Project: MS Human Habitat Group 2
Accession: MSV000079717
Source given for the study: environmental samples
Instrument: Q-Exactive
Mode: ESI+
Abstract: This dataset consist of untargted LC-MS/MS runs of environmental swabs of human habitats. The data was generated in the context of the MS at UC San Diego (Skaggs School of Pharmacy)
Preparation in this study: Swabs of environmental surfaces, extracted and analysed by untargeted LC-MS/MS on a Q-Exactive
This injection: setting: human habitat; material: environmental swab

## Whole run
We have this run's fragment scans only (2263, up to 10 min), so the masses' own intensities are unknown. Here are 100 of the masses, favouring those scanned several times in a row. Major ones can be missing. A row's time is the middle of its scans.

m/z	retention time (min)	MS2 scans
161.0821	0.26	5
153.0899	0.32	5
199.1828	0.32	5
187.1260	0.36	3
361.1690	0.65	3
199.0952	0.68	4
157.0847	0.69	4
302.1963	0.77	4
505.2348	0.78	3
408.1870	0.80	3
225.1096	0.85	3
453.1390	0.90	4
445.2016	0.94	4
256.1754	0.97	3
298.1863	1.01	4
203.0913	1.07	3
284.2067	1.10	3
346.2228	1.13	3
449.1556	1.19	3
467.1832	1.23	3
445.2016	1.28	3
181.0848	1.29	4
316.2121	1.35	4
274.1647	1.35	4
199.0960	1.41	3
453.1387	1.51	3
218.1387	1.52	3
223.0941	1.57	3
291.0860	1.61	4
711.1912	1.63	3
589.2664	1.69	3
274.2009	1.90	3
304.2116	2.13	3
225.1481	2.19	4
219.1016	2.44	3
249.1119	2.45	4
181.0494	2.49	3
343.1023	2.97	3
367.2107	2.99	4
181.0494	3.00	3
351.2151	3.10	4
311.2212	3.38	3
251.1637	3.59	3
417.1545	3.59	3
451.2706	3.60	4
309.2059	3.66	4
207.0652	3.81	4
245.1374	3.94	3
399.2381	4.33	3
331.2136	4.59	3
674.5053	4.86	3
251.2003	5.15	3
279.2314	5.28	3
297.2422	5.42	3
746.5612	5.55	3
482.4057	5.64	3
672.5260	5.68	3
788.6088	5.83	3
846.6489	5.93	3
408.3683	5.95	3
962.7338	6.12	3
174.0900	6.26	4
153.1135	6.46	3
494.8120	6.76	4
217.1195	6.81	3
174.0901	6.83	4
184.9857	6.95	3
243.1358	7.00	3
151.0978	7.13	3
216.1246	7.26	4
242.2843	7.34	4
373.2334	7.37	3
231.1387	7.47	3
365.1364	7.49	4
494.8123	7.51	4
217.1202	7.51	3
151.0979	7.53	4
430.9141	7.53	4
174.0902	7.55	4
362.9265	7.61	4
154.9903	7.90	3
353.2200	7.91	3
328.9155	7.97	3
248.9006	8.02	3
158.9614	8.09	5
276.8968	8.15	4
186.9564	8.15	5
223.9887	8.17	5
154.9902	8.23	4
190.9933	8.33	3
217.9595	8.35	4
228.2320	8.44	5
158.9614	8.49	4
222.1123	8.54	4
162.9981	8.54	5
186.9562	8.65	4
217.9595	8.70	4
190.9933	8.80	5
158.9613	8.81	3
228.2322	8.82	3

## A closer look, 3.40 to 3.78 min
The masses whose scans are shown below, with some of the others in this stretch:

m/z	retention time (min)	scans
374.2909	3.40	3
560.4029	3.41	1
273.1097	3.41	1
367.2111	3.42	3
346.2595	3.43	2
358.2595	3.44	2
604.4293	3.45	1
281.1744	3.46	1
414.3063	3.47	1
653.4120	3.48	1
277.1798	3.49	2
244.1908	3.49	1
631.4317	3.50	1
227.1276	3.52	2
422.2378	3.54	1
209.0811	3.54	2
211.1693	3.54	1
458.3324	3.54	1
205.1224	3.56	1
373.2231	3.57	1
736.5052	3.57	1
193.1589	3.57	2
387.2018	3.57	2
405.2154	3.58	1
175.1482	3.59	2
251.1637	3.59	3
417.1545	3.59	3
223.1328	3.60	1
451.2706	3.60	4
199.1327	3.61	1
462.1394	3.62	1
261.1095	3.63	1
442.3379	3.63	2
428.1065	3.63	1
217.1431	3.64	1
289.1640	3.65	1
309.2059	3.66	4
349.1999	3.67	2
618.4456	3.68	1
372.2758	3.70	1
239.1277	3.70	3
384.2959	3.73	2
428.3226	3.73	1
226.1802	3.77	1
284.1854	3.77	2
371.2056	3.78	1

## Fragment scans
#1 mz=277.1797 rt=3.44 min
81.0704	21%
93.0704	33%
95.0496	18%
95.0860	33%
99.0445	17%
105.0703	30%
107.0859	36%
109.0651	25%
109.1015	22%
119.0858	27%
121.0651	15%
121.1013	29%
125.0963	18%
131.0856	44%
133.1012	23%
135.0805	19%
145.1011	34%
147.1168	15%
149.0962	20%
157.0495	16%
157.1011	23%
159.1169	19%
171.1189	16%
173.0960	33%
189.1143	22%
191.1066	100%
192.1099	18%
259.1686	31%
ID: Composition C17H25O3+; not identified further. (p = 0.99).
Fragment ions:
- 191.1066 = C12H15O2+ (C5H10O lost)
- 173.0960 = C12H13O+
- 159.1169 = C12H15+
- 157.1011 = C12H13+
- 149.0962 = C10H13O+
- 147.1168 = C11H15+
- 145.1011 = C11H13+
- 135.0805 = C9H11O+
- 133.1012 = C10H13+
- 131.0856 = C10H11+
- 125.0963 = C8H13O+
- 121.1013 = C9H13+
- 121.0651 = C8H9O+
- 119.0858 = C9H11+
- 109.1015 = C8H13+
- 109.0651 = C7H9O+
- 107.0859 = C8H11+
- 105.0703 = C8H9+
- 99.0445 = C5H7O2+
- 95.0860 = C7H11+
- 95.0496 = C6H7O+
- 93.0704 = C7H9+
- 81.0704 = C6H9+

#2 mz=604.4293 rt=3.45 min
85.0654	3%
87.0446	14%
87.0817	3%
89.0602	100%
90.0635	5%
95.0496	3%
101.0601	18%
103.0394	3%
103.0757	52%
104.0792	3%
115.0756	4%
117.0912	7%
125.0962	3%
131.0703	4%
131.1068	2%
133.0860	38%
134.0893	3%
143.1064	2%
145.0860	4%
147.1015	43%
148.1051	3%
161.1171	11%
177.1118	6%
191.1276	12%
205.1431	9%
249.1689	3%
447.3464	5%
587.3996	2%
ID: C28H62NO12+; most likely C28H58O12 as [M+NH4]+. No structure assigned. (p = 0.93). Class: Organooxygen compounds.
Fragment ions:
- 205.1431 = C10H21O4+
- 191.1276 = C9H19O4+
- 177.1118 = C8H17O4+
- 161.1171 = C8H17O3+
- 147.1015 = C7H15O3+
- 145.0860 = C7H13O3+
- 133.0860 = C6H13O3+
- 117.0912 = C6H13O2+
- 103.0757 = C5H11O2+
- 101.0601 = C5H9O2+
- 89.0602 = C4H9O2+
- 87.0446 = C4H7O2+

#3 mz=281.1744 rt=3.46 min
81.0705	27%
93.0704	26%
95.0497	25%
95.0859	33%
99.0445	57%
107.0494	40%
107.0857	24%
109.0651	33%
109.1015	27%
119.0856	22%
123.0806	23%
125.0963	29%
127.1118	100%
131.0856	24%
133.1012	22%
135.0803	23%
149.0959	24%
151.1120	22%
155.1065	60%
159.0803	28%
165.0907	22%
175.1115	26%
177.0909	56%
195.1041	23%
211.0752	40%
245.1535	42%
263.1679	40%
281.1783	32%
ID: C16H25O4+; most likely C16H24O4 as [M+H]+. No structure assigned. (p = 0.95).
Fragment ions:
- 281.1783 = precursor
- 245.1535 = C16H21O2+ (2 H2O lost)
- 177.0909 = C11H13O2+
- 175.1115 = C12H15O+
- 165.0907 = C10H13O2+
- 155.1065 = C9H15O2+
- 151.1120 = C10H15O+
- 149.0959 = C10H13O+
- 135.0803 = C9H11O+
- 133.1012 = C10H13+
- 131.0856 = C10H11+
- 127.1118 = C8H15O+
- 125.0963 = C8H13O+
- 123.0806 = C8H11O+
- 119.0856 = C9H11+
- 109.1015 = C8H13+
- 109.0651 = C7H9O+
- 107.0857 = C8H11+
- 107.0494 = C7H7O+
- 99.0445 = C5H7O2+
- 95.0859 = C7H11+
- 95.0497 = C6H7O+
- 93.0704 = C7H9+
- 81.0705 = C6H9+

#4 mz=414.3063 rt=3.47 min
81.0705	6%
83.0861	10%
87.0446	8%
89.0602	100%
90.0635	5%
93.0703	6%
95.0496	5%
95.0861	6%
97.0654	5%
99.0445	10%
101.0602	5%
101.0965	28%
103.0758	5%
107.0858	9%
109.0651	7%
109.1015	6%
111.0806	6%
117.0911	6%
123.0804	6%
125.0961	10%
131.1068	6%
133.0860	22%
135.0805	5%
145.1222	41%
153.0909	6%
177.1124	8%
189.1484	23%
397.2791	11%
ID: C19H44NO8+; most likely C19H40O8 as [M+NH4]+. No structure assigned. (p = 0.96). Class: Organooxygen compounds.
Fragment ions:
- 189.1484 = C10H21O3+
- 177.1124 = C8H17O4+
- 153.0909 = C9H13O2+
- 145.1222 = C8H17O2+
- 135.0805 = C9H11O+
- 133.0860 = C6H13O3+
- 131.1068 = C7H15O2+
- 125.0961 = C8H13O+
- 123.0804 = C8H11O+
- 117.0911 = C6H13O2+
- 111.0806 = C7H11O+
- 109.1015 = C8H13+
- 109.0651 = C7H9O+
- 107.0858 = C8H11+
- 103.0758 = C5H11O2+
- 101.0965 = C6H13O+
- 101.0602 = C5H9O2+
- 99.0445 = C5H7O2+
- 97.0654 = C6H9O+
- 95.0861 = C7H11+
- 95.0496 = C6H7O+
- 93.0703 = C7H9+
- 89.0602 = C4H9O2+
- 87.0446 = C4H7O2+
- 83.0861 = C6H11+
- 81.0705 = C6H9+
Candidates for C19H40O8 [M+NH4]+, with the chance of each:
- 0.10 CCCCOCCOCCOCCOCCOCCOCCOCCOC
- 0.90 none of these

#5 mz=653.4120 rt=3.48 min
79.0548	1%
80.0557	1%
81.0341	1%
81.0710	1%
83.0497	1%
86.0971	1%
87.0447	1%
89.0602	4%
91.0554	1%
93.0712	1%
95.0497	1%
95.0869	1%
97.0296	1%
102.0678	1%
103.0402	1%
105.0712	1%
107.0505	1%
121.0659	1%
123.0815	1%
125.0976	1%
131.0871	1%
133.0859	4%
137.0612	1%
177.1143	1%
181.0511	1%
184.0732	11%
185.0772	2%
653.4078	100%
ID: By mass alone: 133.0859 C6H13O3+, 95.0497 C6H7O+, 89.0602 C4H9O2+, 87.0447 C4H7O2+, 83.0497 C5H7O+, 81.0341 C5H5O+, 79.0548 C6H7+.

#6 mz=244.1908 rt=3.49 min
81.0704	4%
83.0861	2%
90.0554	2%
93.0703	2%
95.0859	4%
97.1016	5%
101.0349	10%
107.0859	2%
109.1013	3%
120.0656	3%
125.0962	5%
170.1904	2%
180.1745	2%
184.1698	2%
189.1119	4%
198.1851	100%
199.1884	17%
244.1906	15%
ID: C13H26NO3+; most likely C13H25NO3 as [M+H]+. No structure assigned. (p = 0.95).
Fragment ions:
- 244.1906 = precursor
- 198.1851 = C12H24NO+ (CH2O2 lost)
- 125.0962 = C8H13O+
- 97.1016 = C7H13+

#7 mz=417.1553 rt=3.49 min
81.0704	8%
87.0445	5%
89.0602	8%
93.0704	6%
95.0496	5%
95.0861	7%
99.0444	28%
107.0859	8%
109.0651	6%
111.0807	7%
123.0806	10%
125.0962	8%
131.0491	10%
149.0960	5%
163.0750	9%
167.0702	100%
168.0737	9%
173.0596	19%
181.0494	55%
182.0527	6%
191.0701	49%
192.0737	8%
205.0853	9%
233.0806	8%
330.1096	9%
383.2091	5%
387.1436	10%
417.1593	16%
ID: Composition C22H25O8+; not identified further. (p = 0.96).
Fragment ions:
- 417.1593 = precursor
- 387.1436 = C21H23O7+ (CH2O lost)
- 233.0806 = C13H13O4+
- 191.0701 = C11H11O3+
- 181.0494 = C9H9O4+
- 173.0596 = C11H9O2+
- 167.0702 = C9H11O3+
- 163.0750 = C10H11O2+
- 149.0960 = C10H13O+
- 131.0491 = C9H7O+
- 125.0962 = C8H13O+
- 123.0806 = C8H11O+
- 111.0807 = C7H11O+
- 109.0651 = C7H9O+
- 107.0859 = C8H11+
- 99.0444 = C5H7O2+
- 95.0861 = C7H11+
- 95.0496 = C6H7O+
- 93.0704 = C7H9+
- 89.0602 = C4H9O2+
- 87.0445 = C4H7O2+
- 81.0704 = C6H9+

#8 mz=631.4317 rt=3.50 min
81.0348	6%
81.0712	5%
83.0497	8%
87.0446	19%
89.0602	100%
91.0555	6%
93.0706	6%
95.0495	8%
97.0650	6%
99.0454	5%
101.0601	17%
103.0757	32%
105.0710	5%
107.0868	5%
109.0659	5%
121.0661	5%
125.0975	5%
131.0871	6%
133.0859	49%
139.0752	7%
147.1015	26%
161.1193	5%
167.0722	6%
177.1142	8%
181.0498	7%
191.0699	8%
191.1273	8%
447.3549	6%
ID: By mass alone: 147.1015 C7H15O3+, 133.0859 C6H13O3+, 103.0757 C5H11O2+, 101.0601 C5H9O2+, 97.0650 C6H9O+, 95.0495 C6H7O+, 93.0706 C7H9+, 89.0602 C4H9O2+, 87.0446 C4H7O2+, 83.0497 C5H7O+.

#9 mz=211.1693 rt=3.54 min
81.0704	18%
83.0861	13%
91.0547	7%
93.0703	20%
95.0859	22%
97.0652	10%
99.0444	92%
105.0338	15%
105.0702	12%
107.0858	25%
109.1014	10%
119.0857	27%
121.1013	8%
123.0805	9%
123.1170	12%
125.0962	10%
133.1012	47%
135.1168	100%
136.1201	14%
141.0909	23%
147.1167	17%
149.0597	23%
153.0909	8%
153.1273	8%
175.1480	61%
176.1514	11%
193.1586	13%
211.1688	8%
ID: C13H23O2+; most likely C13H22O2 as [M+H]+. No structure assigned. (p = 0.96).
Fragment ions:
- 211.1688 = precursor
- 193.1586 = C13H21O+ (H2O lost)
- 175.1480 = C13H19+ (2 H2O lost)
- 153.1273 = C10H17O+ (C3H6O lost)
- 153.0909 = C9H13O2+ (C4H10 lost)
- 147.1167 = C11H15+
- 141.0909 = C8H13O2+ (C5H10 lost)
- 135.1168 = C10H15+ (C3H8O2 lost)
- 133.1012 = C10H13+
- 125.0962 = C8H13O+ (C5H10O lost)
- 123.1170 = C9H15+ (C4H8O2 lost)
- 123.0805 = C8H11O+ (C5H12O lost)
- 121.1013 = C9H13+ (C4H10O2 lost)
- 109.1014 = C8H13+
- 107.0858 = C8H11+
- 105.0702 = C8H9+
- 99.0444 = C5H7O2+
- 97.0652 = C6H9O+
- 95.0859 = C7H11+
- 93.0703 = C7H9+
- 91.0547 = C7H7+
- 83.0861 = C6H11+
- 81.0704 = C6H9+

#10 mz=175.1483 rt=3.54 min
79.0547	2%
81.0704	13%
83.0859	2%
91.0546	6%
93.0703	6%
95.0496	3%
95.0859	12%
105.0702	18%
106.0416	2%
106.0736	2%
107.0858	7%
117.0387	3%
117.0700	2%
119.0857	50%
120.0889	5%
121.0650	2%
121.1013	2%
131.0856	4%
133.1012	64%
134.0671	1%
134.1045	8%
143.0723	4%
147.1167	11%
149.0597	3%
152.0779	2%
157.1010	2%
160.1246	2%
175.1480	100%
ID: Elutes with scan 9, and together they fit one molecule, C13H22O2, as [M+H]+ there and [M+H-2H2O]+ here. The ion is then C13H19+.
Fragment ions:
- 175.1480 = precursor
- 147.1167 = C11H15+ (C2H4 lost)
- 133.1012 = C10H13+ (C3H6 lost)
- 131.0856 = C10H11+ (C3H8 lost)
- 119.0857 = C9H11+ (C4H8 lost)
- 107.0858 = C8H11+ (C5H8 lost)
- 105.0702 = C8H9+ (C5H10 lost)
- 95.0859 = C7H11+ (C6H8 lost)
- 93.0703 = C7H9+ (C6H10 lost)
- 91.0546 = C7H7+ (C6H12 lost)
- 81.0704 = C6H9+ (C7H10 lost)

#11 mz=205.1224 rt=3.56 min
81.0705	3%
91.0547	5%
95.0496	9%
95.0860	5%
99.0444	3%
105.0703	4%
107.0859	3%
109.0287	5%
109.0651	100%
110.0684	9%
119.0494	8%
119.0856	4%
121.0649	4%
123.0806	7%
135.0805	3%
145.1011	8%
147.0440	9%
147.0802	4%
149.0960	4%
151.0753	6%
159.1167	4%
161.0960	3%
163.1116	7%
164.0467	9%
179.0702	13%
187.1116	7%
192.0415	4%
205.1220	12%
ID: Composition C13H17O2+; not identified further. (p = 1.00).
Fragment ions:
- 205.1220 = precursor
- 187.1116 = C13H15O+ (H2O lost)
- 163.1116 = C11H15O+ (C2H2O lost)
- 159.1167 = C12H15+ (CH2O2 lost)
- 151.0753 = C9H11O2+ (C4H6 lost)
- 149.0960 = C10H13O+ (C3H4O lost)
- 147.0802 = C10H11O+ (C3H6O lost)
- 147.0440 = C9H7O2+ (C4H10 lost)
- 145.1011 = C11H13+ (C2H4O2 lost)
- 123.0806 = C8H11O+ (C5H6O lost)
- 119.0856 = C9H11+ (C4H6O2 lost)
- 119.0494 = C8H7O+ (C5H10O lost)
- 109.0651 = C7H9O+ (C6H8O lost)
- 109.0287 = C6H5O2+ (C7H12 lost)
- 95.0860 = C7H11+
- 95.0496 = C6H7O+
- 91.0547 = C7H7+

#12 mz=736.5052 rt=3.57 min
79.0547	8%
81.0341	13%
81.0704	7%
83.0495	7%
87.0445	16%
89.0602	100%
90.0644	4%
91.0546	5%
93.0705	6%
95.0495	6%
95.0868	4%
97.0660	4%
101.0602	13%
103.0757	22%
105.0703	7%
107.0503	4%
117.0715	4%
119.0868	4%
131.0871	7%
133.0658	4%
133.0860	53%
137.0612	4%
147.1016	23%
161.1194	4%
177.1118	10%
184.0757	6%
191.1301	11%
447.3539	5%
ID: By mass alone: 147.1016 C7H15O3+, 133.0860 C6H13O3+, 105.0703 C8H9+, 103.0757 C5H11O2+, 101.0602 C5H9O2+, 95.0495 C6H7O+, 93.0705 C7H9+, 91.0546 C7H7+, 89.0602 C4H9O2+, 87.0445 C4H7O2+, 83.0495 C5H7O+, 81.0704 C6H9+, 81.0341 C5H5O+, 79.0547 C6H7+.

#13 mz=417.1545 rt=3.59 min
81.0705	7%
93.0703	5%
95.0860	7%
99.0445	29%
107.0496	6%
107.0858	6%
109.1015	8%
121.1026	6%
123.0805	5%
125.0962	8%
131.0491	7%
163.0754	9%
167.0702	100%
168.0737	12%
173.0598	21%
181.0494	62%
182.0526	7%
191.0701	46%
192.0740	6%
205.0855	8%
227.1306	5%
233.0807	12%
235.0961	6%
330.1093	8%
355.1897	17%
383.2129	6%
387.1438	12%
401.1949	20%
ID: Composition C22H25O8+; not identified further. (p = 0.96).
Fragment ions:
- 387.1438 = C21H23O7+ (CH2O lost)
- 235.0961 = C13H15O4+
- 233.0807 = C13H13O4+
- 205.0855 = C12H13O3+
- 191.0701 = C11H11O3+
- 181.0494 = C9H9O4+
- 173.0598 = C11H9O2+
- 167.0702 = C9H11O3+
- 163.0754 = C10H11O2+
- 131.0491 = C9H7O+
- 125.0962 = C8H13O+
- 123.0805 = C8H11O+
- 109.1015 = C8H13+
- 107.0858 = C8H11+
- 107.0496 = C7H7O+
- 99.0445 = C5H7O2+
- 95.0860 = C7H11+
- 93.0703 = C7H9+
- 81.0705 = C6H9+

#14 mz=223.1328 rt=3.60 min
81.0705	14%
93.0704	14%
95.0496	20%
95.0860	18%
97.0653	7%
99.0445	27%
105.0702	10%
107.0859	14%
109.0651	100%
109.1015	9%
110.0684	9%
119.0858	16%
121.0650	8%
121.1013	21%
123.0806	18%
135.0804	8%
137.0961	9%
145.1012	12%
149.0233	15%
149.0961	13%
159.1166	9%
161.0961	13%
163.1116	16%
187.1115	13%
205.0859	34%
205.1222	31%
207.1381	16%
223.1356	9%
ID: Composition C13H19O3+; not identified further. (p = 1.00).
Fragment ions:
- 223.1356 = precursor
- 205.1222 = C13H17O2+ (H2O lost)
- 187.1115 = C13H15O+ (2 H2O lost)
- 163.1116 = C11H15O+ (C2H4O2 lost)
- 161.0961 = C11H13O+ (C2H6O2 lost)
- 159.1166 = C12H15+ (CH2O2 + H2O lost)
- 149.0961 = C10H13O+ (C3H6O2 lost)
- 145.1012 = C11H13+ (C2H6O3 lost)
- 137.0961 = C9H13O+ (C4H6O2 lost)
- 135.0804 = C9H11O+ (C4H8O2 lost)
- 123.0806 = C8H11O+
- 121.1013 = C9H13+
- 121.0650 = C8H9O+
- 119.0858 = C9H11+
- 109.1015 = C8H13+
- 109.0651 = C7H9O+
- 107.0859 = C8H11+
- 105.0702 = C8H9+
- 99.0445 = C5H7O2+
- 97.0653 = C6H9O+
- 95.0860 = C7H11+
- 95.0496 = C6H7O+
- 93.0704 = C7H9+
- 81.0705 = C6H9+

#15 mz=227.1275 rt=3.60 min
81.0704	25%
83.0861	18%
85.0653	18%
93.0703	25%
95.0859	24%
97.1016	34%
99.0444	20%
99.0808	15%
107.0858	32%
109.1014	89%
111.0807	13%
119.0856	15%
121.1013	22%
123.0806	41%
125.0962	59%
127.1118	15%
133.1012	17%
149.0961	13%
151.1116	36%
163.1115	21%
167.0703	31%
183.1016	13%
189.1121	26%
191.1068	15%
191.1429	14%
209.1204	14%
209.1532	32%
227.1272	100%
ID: Composition C12H19O4+; not identified further. (p = 0.99).
Fragment ions:
- 227.1272 = precursor
- 191.1068 = C12H15O2+ (2 H2O lost)
- 189.1121 = C9H17O4+ (C3H2 lost)
- 183.1016 = C10H15O3+ (C2H4O lost)
- 167.0703 = C9H11O3+ (C3H8O lost)
- 163.1115 = C11H15O+ (CH2O2 + H2O lost)
- 151.1116 = C10H15O+ (C2H4O3 lost)
- 149.0961 = C10H13O+ (C2H6O3 lost)
- 133.1012 = C10H13+ (C2H6O4 lost)
- 127.1118 = C8H15O+
- 125.0962 = C8H13O+
- 123.0806 = C8H11O+
- 121.1013 = C9H13+
- 119.0856 = C9H11+
- 111.0807 = C7H11O+
- 109.1014 = C8H13+
- 107.0858 = C8H11+
- 99.0808 = C6H11O+
- 99.0444 = C5H7O2+
- 97.1016 = C7H13+
- 95.0859 = C7H11+
- 93.0703 = C7H9+
- 85.0653 = C5H9O+
- 83.0861 = C6H11+
- 81.0704 = C6H9+

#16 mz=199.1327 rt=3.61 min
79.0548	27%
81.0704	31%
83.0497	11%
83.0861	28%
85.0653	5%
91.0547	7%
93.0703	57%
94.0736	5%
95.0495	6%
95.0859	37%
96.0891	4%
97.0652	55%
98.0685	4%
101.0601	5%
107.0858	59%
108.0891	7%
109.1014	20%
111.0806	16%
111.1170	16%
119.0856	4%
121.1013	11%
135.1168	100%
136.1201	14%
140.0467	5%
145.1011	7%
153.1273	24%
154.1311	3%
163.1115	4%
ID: Composition C11H19O3+; not identified further. (p = 1.00).
Fragment ions:
- 163.1115 = C11H15O+ (2 H2O lost)
- 153.1273 = C10H17O+ (CH2O2 lost)
- 145.1011 = C11H13+ (3 H2O lost)
- 135.1168 = C10H15+ (CH2O2 + H2O lost)
- 121.1013 = C9H13+ (C2H6O3 lost)
- 119.0856 = C9H11+
- 111.1170 = C8H15+ (C3H4O3 lost)
- 111.0806 = C7H11O+ (C4H8O2 lost)
- 109.1014 = C8H13+ (C3H6O3 lost)
- 107.0858 = C8H11+ (C3H8O3 lost)
- 101.0601 = C5H9O2+ (C6H10O lost)
- 97.0652 = C6H9O+
- 95.0859 = C7H11+
- 95.0495 = C6H7O+
- 93.0703 = C7H9+
- 91.0547 = C7H7+
- 85.0653 = C5H9O+
- 83.0861 = C6H11+
- 83.0497 = C5H7O+
- 81.0704 = C6H9+
- 79.0548 = C6H7+

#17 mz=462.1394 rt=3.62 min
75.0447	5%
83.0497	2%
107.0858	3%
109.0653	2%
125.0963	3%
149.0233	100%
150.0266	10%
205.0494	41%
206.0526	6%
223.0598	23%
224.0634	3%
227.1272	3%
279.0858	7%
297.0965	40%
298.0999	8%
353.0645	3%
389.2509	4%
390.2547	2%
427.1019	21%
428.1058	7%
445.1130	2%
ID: C22H24NO10+; most likely C22H20O10 as [M+NH4]+. No structure assigned. (p = 0.99).
Fragment ions:
- 427.1019 = C22H19O9+ (H2O + NH3 lost)
- 223.0598 = C11H11O5+
- 205.0494 = C11H9O4+
- 149.0233 = C8H5O3+
- 75.0447 = C3H7O2+

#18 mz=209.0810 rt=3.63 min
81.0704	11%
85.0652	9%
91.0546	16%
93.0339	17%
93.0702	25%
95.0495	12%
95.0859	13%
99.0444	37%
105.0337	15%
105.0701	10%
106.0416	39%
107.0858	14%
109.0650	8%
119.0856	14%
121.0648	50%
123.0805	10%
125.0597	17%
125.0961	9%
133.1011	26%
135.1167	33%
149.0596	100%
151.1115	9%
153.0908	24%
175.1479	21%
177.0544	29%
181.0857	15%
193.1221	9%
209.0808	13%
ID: Composition C11H13O4+; not identified further. (p = 1.00).
Fragment ions:
- 209.0808 = precursor
- 181.0857 = C10H13O3+ (CO lost)
- 177.0544 = C10H9O3+ (CH4O lost)
- 153.0908 = C9H13O2+ (C2O2 lost)
- 149.0596 = C9H9O2+ (C2H4O2 lost)
- 125.0961 = C8H13O+ (C3O3 lost)
- 125.0597 = C7H9O2+ (C4H4O2 lost)
- 123.0805 = C8H11O+ (C3H2O3 lost)
- 121.0648 = C8H9O+ (C3H4O3 lost)
- 119.0856 = C9H11+ (C2H2O4 lost)
- 109.0650 = C7H9O+
- 107.0858 = C8H11+
- 106.0416 = C7H6O+•
- 105.0701 = C8H9+
- 105.0337 = C7H5O+
- 99.0444 = C5H7O2+
- 95.0859 = C7H11+
- 95.0495 = C6H7O+
- 93.0702 = C7H9+
- 93.0339 = C6H5O+
- 91.0546 = C7H7+
- 85.0652 = C5H9O+
- 81.0704 = C6H9+

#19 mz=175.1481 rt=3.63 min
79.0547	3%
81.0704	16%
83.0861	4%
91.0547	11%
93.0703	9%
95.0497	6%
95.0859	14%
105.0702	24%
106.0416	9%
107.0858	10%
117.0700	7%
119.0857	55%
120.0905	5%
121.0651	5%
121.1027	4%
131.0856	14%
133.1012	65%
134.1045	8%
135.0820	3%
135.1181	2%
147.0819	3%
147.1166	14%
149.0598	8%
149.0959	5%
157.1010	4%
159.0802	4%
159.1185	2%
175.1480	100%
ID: Comes out with scan 9, and the two masses fit one molecule, C13H22O2, as [M+H]+ there and [M+H-2H2O]+ here. So this ion is probably C13H19+.
Fragment ions:
- 175.1480 = precursor
- 147.1166 = C11H15+ (C2H4 lost)
- 133.1012 = C10H13+ (C3H6 lost)
- 131.0856 = C10H11+ (C3H8 lost)
- 119.0857 = C9H11+ (C4H8 lost)
- 117.0700 = C9H9+ (C4H10 lost)
- 107.0858 = C8H11+ (C5H8 lost)
- 105.0702 = C8H9+ (C5H10 lost)
- 95.0859 = C7H11+ (C6H8 lost)
- 93.0703 = C7H9+ (C6H10 lost)
- 91.0547 = C7H7+ (C6H12 lost)
- 83.0861 = C6H11+ (C7H8 lost)
- 81.0704 = C6H9+ (C7H10 lost)
- 79.0547 = C6H7+ (C7H12 lost)
Candidates for C13H20O [M+H-H2O]+, with the chance of each:
- 0.12 2,5,5-trimethyl-1,3,6,7-tetrahydronaphthalen-2-ol, CC1(O)CC=C2C(=CCCC2(C)C)C1
- 0.03 CC1=CC2=CC(O)CC(C)(C)C2CC1 (in silico)
- 0.85 none of these

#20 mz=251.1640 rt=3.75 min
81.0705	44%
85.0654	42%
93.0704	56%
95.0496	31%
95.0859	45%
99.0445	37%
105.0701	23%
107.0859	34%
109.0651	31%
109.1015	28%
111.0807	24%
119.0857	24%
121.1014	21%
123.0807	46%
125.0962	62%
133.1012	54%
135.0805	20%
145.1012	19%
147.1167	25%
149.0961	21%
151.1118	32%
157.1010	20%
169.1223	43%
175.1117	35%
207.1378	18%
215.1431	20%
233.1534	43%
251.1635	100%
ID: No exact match. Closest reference: 5-hydroxyculmorin, CC1(C)C(O)CCC2(C)C3C(O)CC2(C)C(O)C31 ([M+H-2H2O]+ 219.1743), shifted by +31.9898 (+O2). Ion formula C15H23O3+. The formula is firmer than the structure.
Fragment ions:
- 251.1635 = precursor
- 233.1534 = C15H21O2+ (H2O lost)
- 207.1378 = C13H19O2+ (C2H4O lost)
- 169.1223 = C10H17O2+ (C5H6O lost)
- 149.0961 = C10H13O+
- 147.1167 = C11H15+
- 145.1012 = C11H13+
- 135.0805 = C9H11O+
- 133.1012 = C10H13+
- 125.0962 = C8H13O+
- 123.0807 = C8H11O+
- 121.1014 = C9H13+
- 119.0857 = C9H11+
- 111.0807 = C7H11O+
- 109.1015 = C8H13+
- 109.0651 = C7H9O+
- 107.0859 = C8H11+
- 105.0701 = C8H9+
- 99.0445 = C5H7O2+
- 95.0859 = C7H11+
- 93.0704 = C7H9+
- 85.0654 = C5H9O+
- 81.0705 = C6H9+

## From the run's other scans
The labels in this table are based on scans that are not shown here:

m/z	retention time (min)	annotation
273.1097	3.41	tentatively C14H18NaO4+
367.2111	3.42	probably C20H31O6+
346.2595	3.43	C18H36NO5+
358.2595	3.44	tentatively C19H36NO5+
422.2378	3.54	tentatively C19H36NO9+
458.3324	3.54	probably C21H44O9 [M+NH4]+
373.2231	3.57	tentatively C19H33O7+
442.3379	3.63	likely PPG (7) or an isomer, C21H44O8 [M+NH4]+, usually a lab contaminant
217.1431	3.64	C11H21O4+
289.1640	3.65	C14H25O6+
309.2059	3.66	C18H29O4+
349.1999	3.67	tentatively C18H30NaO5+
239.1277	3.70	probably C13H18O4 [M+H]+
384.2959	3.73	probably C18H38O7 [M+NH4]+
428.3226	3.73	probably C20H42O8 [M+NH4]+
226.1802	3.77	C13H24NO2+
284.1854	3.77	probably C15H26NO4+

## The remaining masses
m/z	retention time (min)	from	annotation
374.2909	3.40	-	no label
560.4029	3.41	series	likely an ethoxylated polymer, in a series with steps of C2H4O
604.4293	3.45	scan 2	probably C28H58O12 [M+NH4]+, in a PEG-type series, so probably a contaminant
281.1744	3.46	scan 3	probably C16H24O4 [M+H]+
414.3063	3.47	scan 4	probably C19H40O8 [M+NH4]+
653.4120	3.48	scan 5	no label
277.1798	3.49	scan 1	C17H25O3+
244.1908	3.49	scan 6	probably C13H25NO3 [M+H]+
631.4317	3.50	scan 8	no label
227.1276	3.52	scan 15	C12H19O4+
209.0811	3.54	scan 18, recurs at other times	C11H13O4+ (perhaps background, or a peak's tail)
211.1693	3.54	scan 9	probably C13H22O2 [M+H]+
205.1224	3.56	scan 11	C13H17O2+
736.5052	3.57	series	likely an ethoxylated polymer, in a series with steps of C2H4O
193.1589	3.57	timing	probably [M+H-H2O]+ of the molecule that gives 211.1693 (C13H22O2)
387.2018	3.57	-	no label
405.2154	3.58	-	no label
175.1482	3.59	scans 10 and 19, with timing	probably [M+H-2H2O]+ of the molecule that gives 211.1693 (C13H22O2)
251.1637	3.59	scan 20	C15H23O3+
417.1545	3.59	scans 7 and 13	C22H25O8+
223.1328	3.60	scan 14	C13H19O3+
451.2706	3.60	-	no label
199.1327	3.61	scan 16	C11H19O3+
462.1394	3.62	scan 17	probably C22H20O10 [M+NH4]+
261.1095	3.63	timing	probably [M+Na]+ of the molecule that gives 239.1277 (C13H18O4)
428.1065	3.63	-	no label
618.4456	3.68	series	likely an ethoxylated polymer, in a series with steps of C2H4O
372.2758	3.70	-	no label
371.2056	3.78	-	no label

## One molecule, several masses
- At 3.54 min, 3 masses probably come from one molecule, C13H22O2: 211.1693 [M+H]+, 193.1589 [M+H-H2O]+ and 175.1482 [M+H-2H2O]+.
- At 3.70 min, 2 masses probably come from one molecule, C13H18O4: 239.1277 [M+H]+ and 261.1095 [M+Na]+.